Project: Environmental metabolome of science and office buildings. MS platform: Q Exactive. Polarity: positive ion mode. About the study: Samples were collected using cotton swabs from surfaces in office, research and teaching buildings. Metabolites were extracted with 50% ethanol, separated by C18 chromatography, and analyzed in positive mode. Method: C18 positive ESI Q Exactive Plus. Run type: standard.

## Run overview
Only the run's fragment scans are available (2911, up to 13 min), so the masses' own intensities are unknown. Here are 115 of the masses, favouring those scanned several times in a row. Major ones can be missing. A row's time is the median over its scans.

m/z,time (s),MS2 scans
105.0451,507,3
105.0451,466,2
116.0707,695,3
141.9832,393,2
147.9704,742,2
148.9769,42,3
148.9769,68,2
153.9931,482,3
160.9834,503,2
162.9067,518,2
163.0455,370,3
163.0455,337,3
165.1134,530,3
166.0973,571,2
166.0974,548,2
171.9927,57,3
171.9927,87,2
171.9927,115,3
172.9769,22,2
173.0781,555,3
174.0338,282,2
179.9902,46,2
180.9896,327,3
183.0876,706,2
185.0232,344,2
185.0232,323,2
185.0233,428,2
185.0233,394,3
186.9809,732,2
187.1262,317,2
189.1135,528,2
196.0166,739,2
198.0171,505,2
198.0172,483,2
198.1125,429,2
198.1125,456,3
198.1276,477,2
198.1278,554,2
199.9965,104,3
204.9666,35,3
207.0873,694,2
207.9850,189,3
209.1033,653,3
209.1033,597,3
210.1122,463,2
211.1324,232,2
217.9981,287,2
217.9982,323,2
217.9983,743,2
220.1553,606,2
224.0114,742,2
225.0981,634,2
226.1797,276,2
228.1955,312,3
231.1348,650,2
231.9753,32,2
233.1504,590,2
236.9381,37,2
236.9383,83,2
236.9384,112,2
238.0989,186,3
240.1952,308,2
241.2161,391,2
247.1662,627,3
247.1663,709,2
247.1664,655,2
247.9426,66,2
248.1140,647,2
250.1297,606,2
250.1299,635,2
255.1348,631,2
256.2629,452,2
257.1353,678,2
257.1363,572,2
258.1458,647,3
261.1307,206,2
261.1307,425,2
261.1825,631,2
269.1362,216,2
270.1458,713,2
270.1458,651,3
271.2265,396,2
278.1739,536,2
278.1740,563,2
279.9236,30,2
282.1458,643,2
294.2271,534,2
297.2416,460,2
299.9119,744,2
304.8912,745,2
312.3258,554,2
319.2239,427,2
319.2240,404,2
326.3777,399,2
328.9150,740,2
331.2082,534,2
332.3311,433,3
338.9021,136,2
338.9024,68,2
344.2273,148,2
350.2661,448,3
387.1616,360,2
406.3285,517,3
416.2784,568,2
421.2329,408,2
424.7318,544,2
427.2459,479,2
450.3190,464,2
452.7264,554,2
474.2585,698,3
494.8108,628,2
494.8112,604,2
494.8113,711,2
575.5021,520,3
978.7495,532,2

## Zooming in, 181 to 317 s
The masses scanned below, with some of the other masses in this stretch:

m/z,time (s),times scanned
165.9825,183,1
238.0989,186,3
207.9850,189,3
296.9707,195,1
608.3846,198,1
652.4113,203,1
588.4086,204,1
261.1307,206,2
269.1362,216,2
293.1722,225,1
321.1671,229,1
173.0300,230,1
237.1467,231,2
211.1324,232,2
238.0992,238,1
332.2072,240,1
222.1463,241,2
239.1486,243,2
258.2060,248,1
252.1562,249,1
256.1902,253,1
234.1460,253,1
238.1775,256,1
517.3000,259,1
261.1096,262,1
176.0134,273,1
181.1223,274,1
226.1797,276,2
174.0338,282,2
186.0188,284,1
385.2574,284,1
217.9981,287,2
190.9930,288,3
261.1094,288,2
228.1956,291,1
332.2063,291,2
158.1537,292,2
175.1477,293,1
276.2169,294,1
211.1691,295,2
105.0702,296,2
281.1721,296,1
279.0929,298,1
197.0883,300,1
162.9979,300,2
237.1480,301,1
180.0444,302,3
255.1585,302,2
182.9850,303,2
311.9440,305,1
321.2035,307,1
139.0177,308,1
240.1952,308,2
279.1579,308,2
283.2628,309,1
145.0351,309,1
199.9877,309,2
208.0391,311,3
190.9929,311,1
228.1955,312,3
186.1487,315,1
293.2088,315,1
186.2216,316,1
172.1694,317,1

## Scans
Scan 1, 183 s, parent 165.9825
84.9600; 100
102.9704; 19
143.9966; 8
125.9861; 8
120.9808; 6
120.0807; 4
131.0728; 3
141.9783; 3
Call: Reads as inorganic or metal-containing ion. Confidence 0.80.

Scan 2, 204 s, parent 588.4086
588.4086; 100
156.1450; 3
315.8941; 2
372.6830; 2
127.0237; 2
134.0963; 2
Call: Ion formula probably C30H55N5NaO5+. Another ion of the same compound would help confirm this.

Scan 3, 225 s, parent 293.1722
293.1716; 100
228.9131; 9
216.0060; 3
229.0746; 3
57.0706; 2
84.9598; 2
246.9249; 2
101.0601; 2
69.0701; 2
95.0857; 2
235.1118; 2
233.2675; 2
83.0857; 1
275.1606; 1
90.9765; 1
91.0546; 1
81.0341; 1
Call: By mass alone: 101.0601 C5H9O2+, 95.0857 C7H11+, 91.0546 C7H7+, 83.0857 C6H11+, 81.0341 C5H5O+, 69.0701 C5H9+, 57.0706 C4H9+. No formula scored well. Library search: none.

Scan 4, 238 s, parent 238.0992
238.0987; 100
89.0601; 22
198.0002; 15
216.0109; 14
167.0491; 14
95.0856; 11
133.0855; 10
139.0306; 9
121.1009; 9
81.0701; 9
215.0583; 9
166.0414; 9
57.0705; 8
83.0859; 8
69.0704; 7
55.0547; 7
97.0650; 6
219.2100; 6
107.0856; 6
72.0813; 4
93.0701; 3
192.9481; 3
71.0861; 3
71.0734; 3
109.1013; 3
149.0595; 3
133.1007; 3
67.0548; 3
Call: Ion formula probably C13H17ClNO+. The call may need more than this one scan. Confidence 0.64.
Assigned peaks:
  238.0987: precursor
  167.0491: C9H10ClN+•
  166.0414: C9H9ClN+ loss of C4H8O
  139.0306: C8H8Cl+ loss of C5H9NO
  133.1007: C10H13+ loss of C3H4ClNO
  121.1009: C9H13+ loss of C4H4ClNO
  109.1013: C8H13+ loss of C5H4ClNO
  107.0856: C8H11+ loss of C5H6ClNO
  97.0650: C6H9O+ loss of C7H8ClN
  95.0856: C7H11+ loss of C6H6ClNO
  93.0701: C7H9+ loss of C6H8ClNO
  83.0859: C6H11+ loss of C7H6ClNO
  81.0701: C6H9+ loss of C7H8ClNO
  72.0813: C4H10N+ loss of C9H7ClO
  71.0861: C5H11+ loss of C8H6ClNO
  69.0704: C5H9+ loss of C8H8ClNO
  67.0548: C5H7+ loss of C8H10ClNO
  57.0705: C4H9+ loss of C9H8ClNO
  55.0547: C4H7+ loss of C9H10ClNO
Ranked candidates for C13H18ClNO2 [M+H-H2O]+:
  Radafaxine, CC1NC(C)(C)COC1(O)c1cccc(Cl)c1: 0.36
  hydroxybupropion, CC(NC(C)(C)CO)C(=O)c1cccc(Cl)c1: 0.12
  not listed: 0.52

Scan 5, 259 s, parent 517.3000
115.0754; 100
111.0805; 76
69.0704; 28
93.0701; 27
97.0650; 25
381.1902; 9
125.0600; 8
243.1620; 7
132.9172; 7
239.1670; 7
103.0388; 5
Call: By mass alone: 125.0600 C7H9O2+, 111.0805 C7H11O+, 103.0388 C4H7O3+, 97.0650 C6H9O+, 93.0701 C7H9+, 69.0704 C5H9+. No formula scored well. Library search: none.

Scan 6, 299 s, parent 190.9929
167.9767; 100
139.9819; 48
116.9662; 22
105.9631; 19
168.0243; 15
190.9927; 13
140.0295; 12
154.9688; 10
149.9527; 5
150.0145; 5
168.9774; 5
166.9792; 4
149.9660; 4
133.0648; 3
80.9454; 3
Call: Reads as inorganic or metal-containing ion. Confidence 0.80.

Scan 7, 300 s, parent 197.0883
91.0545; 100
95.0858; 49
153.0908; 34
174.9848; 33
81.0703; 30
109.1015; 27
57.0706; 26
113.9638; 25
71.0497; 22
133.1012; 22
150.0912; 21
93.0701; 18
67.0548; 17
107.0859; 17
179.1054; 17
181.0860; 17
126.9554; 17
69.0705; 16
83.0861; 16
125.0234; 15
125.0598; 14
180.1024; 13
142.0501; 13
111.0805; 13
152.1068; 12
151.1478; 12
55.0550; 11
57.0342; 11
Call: By mass alone: 133.1012 C10H13+, 71.0497 C4H7O+, 69.0705 C5H9+, 67.0548 C5H7+. No formula scored well. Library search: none.

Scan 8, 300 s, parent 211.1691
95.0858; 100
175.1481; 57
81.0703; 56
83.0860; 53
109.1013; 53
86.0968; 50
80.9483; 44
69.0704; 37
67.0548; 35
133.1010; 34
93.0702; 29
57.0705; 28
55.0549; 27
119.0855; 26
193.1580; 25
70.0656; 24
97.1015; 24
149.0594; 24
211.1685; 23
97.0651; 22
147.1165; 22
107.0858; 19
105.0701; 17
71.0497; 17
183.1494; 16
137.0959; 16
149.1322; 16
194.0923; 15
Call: Losses from the precursor: H2O to 193.1580, 2 H2O to 175.1481. By mass alone: 149.1322 C11H17+, 109.1013 C8H13+, 107.0858 C8H11+, 97.1015 C7H13+, 97.0651 C6H9O+, 95.0858 C7H11+, 93.0702 C7H9+, 83.0860 C6H11+, 81.0703 C6H9+, 71.0497 C4H7O+, 69.0704 C5H9+, 67.0548 C5H7+, 57.0705 C4H9+, 55.0549 C4H7+. No formula scored well. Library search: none.

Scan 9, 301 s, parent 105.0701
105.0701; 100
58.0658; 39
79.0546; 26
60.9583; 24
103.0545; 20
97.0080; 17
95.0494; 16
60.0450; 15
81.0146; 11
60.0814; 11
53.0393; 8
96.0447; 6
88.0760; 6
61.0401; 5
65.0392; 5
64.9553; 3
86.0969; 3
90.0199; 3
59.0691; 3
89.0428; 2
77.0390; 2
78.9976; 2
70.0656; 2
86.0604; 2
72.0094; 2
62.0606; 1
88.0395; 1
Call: Ion formula probably C8H9+. This scan alone may not settle the call.

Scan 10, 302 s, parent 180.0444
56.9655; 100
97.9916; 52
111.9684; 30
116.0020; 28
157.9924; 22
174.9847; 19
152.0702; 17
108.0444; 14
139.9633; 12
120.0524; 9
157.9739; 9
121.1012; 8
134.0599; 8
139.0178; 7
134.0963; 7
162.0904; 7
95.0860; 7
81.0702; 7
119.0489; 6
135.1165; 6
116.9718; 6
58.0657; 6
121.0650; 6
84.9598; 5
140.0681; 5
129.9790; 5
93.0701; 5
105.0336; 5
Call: By mass alone: 58.0657 C3H8N+. No formula scored well. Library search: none.

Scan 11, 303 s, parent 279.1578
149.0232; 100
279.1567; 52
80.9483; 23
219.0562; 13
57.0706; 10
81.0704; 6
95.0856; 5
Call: By mass alone: 81.0704 C6H9+, 57.0706 C4H9+. Ranked ion formulas (unconfirmed): C16H23O4+, score 0.27. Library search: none.

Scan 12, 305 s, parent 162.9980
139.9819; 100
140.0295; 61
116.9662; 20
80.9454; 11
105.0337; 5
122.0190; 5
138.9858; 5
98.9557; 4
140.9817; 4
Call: Reads as inorganic or metal-containing ion. Confidence 0.80.

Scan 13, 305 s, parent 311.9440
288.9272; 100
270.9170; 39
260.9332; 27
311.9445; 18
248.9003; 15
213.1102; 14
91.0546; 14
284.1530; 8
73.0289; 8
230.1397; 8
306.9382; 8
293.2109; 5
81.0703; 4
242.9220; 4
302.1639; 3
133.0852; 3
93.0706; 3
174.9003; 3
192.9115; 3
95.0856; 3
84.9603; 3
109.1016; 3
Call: Reads as inorganic or metal-containing ion. Confidence 0.80.

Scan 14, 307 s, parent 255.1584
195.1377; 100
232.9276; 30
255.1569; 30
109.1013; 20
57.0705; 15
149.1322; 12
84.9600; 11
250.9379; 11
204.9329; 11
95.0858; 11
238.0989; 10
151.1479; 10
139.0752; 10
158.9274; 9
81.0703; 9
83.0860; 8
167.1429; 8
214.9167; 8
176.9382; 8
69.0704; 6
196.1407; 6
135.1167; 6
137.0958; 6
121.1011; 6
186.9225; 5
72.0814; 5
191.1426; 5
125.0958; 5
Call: Likely formula C14H22O4 ([M+H]+, ion C14H23O4+). Confidence 0.85.
Assigned peaks:
  255.1569: precursor
  195.1377: C12H19O2+ loss of C2H4O2
  191.1426: C13H19O+ loss of CH2O2 + H2O
  167.1429: C11H19O+ loss of C3H4O3
  151.1479: C11H19+ loss of C3H4O4
  149.1322: C11H17+ loss of C3H6O4
  139.0752: C8H11O2+ loss of C6H12O2
  137.0958: C9H13O+ loss of C5H10O3
  135.1167: C10H15+ loss of C4H8O4
  125.0958: C8H13O+ loss of C6H10O3
  121.1011: C9H13+ loss of C5H10O4
  109.1013: C8H13+ loss of C6H10O4
  95.0858: C7H11+ loss of C7H12O4
  83.0860: C6H11+ loss of C8H12O4
  81.0703: C6H9+ loss of C8H14O4
  69.0704: C5H9+ loss of C9H14O4
  57.0705: C4H9+ loss of C10H14O4

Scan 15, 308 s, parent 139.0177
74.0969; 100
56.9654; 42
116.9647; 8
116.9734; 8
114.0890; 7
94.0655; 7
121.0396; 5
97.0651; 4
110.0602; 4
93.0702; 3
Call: No formula scored well. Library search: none.

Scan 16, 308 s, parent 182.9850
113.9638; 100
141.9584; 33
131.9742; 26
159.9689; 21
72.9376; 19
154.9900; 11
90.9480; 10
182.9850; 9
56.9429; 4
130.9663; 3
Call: Reads as inorganic or metal-containing ion. Confidence 0.80.

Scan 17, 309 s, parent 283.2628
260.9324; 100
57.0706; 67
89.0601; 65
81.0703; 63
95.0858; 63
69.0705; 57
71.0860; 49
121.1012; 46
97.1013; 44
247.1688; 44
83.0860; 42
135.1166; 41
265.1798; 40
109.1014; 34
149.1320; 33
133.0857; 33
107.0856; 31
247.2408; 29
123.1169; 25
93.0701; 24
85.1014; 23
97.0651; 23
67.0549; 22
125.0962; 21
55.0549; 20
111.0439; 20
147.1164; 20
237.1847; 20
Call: Composition C18H35O2+; not identified further. Confidence 1.00.
Assigned peaks:
  149.1320: C11H17+
  147.1164: C11H15+
  135.1166: C10H15+
  125.0962: C8H13O+ loss of C10H22O
  123.1169: C9H15+ loss of C9H20O2
  121.1012: C9H13+
  109.1014: C8H13+ loss of C10H22O2
  107.0856: C8H11+
  97.1013: C7H13+ loss of C11H22O2
  97.0651: C6H9O+ loss of C12H26O
  95.0858: C7H11+ loss of C11H24O2
  93.0701: C7H9+
  85.1014: C6H13+ loss of C12H22O2
  83.0860: C6H11+
  81.0703: C6H9+
  71.0860: C5H11+
  69.0705: C5H9+
  67.0549: C5H7+
  57.0706: C4H9+
  55.0549: C4H7+

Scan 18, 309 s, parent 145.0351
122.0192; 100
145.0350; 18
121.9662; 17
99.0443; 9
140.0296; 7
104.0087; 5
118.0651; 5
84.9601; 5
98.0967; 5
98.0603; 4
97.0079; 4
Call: No formula scored well. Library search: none.

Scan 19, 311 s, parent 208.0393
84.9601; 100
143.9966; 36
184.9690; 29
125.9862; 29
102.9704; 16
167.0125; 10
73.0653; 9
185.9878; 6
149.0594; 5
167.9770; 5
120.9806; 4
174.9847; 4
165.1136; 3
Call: Likely calcium adduct ion: CaC7H10N3O2+. Confidence 0.66.

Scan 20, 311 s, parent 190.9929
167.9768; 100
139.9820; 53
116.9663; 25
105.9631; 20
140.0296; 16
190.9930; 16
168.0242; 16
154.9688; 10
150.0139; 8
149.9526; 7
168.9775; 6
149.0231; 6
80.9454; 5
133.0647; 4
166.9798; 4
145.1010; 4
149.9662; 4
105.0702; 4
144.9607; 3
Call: Reads as inorganic or metal-containing ion. Confidence 0.80.

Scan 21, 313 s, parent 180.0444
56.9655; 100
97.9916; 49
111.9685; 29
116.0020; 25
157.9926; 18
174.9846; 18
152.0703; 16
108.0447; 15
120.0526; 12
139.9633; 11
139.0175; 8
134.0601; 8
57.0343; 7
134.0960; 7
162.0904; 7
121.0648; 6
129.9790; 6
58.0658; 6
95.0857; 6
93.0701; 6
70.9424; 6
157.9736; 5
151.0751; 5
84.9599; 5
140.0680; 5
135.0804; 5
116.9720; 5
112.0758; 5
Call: By mass alone: 58.0658 C3H8N+, 57.0343 C3H5O+. No formula scored well. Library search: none.

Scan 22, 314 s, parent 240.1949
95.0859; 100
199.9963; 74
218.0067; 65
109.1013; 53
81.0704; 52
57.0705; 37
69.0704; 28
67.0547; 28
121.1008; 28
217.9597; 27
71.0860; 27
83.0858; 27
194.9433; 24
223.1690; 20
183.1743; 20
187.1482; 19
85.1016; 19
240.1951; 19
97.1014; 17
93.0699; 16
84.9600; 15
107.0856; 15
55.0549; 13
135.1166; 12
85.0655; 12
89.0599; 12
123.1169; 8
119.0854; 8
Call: Composition C14H26NO2+; not identified further. This scan alone may not settle the call. Confidence 0.95.
Assigned peaks:
  240.1951: precursor
  223.1690: C14H23O2+ loss of NH3
  187.1482: C14H19+ loss of 2 H2O + NH3
  183.1743: C12H23O+ loss of C2H3NO
  135.1166: C10H15+ loss of C4H11NO2
  123.1169: C9H15+ loss of C5H11NO2
  121.1008: C9H13+ loss of C5H13NO2
  119.0854: C9H11+
  109.1013: C8H13+ loss of C6H13NO2
  107.0856: C8H11+ loss of C6H15NO2
  97.1014: C7H13+ loss of C7H13NO2
  95.0859: C7H11+ loss of C7H15NO2
  93.0699: C7H9+ loss of C7H17NO2
  85.1016: C6H13+ loss of C8H13NO2
  85.0655: C5H9O+ loss of C9H17NO
  83.0858: C6H11+ loss of C8H15NO2
  81.0704: C6H9+ loss of C8H17NO2
  71.0860: C5H11+ loss of C9H15NO2
  69.0704: C5H9+ loss of C9H17NO2
  67.0547: C5H7+ loss of C9H19NO2
  57.0705: C4H9+ loss of C10H17NO2
  55.0549: C4H7+ loss of C10H19NO2

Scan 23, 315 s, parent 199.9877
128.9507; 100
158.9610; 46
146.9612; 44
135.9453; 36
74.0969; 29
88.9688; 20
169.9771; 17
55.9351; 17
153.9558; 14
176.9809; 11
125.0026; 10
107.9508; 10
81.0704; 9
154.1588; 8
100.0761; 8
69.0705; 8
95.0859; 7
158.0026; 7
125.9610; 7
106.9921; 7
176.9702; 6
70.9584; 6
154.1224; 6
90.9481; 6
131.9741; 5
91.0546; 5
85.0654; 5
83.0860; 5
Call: Reads as inorganic or metal-containing ion. Confidence 0.80.

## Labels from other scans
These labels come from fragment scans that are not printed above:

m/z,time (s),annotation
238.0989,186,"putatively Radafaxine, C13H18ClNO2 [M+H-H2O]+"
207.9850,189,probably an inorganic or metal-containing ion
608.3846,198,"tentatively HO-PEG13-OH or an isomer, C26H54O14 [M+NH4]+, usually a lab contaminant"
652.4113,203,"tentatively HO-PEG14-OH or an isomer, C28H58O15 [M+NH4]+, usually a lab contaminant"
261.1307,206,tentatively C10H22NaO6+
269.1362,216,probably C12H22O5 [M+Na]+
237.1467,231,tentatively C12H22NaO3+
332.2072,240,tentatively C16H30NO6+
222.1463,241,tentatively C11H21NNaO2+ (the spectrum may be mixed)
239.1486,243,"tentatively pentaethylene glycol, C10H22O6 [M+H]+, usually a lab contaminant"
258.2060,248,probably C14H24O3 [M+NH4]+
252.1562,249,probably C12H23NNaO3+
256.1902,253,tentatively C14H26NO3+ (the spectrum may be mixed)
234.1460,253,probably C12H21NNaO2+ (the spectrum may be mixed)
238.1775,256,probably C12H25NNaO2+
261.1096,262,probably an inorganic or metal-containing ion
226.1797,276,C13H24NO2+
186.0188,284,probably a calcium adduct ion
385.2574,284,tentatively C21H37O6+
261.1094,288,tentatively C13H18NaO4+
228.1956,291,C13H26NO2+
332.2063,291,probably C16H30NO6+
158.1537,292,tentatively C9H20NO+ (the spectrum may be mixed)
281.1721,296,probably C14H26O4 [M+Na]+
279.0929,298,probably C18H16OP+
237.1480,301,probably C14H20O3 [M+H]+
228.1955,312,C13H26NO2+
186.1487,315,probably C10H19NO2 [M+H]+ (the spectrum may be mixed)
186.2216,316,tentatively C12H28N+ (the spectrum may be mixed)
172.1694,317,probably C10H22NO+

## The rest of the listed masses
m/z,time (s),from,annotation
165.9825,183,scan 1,probably an inorganic or metal-containing ion
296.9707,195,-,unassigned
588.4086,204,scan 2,tentatively C30H55N5NaO5+
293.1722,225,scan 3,unassigned
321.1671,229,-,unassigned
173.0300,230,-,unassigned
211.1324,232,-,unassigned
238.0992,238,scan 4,tentatively C13H17ClNO+
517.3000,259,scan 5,unassigned
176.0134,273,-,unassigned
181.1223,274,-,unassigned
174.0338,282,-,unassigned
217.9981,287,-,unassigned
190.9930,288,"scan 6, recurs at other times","probably an inorganic or metal-containing ion (perhaps background, or a peak's tail)"
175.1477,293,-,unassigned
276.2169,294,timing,probably [M+NH4]+ of the molecule that gives 281.1721 (C14H26O4)
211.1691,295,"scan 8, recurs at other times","unassigned (perhaps background, or a peak's tail)"
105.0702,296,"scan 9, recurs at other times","tentatively C8H9+ (perhaps background, or a peak's tail)"
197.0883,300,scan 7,unassigned
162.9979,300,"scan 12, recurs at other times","probably an inorganic or metal-containing ion (perhaps background, or a peak's tail)"
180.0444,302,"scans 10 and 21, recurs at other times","unassigned (perhaps background, or a peak's tail)"
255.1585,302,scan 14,probably C14H22O4 [M+H]+
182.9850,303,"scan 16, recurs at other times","probably an inorganic or metal-containing ion (perhaps background, or a peak's tail)"
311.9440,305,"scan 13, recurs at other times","probably an inorganic or metal-containing ion (perhaps background, or a peak's tail)"
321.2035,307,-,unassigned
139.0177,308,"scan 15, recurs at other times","unassigned (perhaps background, or a peak's tail)"
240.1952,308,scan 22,probably C14H26NO2+
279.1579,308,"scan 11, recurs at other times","unassigned (perhaps background, or a peak's tail)"
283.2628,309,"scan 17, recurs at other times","C18H35O2+ (perhaps background, or a peak's tail)"
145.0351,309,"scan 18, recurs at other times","unassigned (perhaps background, or a peak's tail)"
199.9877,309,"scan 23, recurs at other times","probably an inorganic or metal-containing ion (perhaps background, or a peak's tail)"
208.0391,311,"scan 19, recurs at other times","probably a calcium adduct ion (perhaps background, or a peak's tail)"
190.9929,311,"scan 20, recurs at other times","probably an inorganic or metal-containing ion (perhaps background, or a peak's tail)"
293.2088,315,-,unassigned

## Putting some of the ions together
- At 296 s, 2 masses probably come from one molecule, C14H26O4: 281.1721 [M+Na]+ and 276.2169 [M+NH4]+.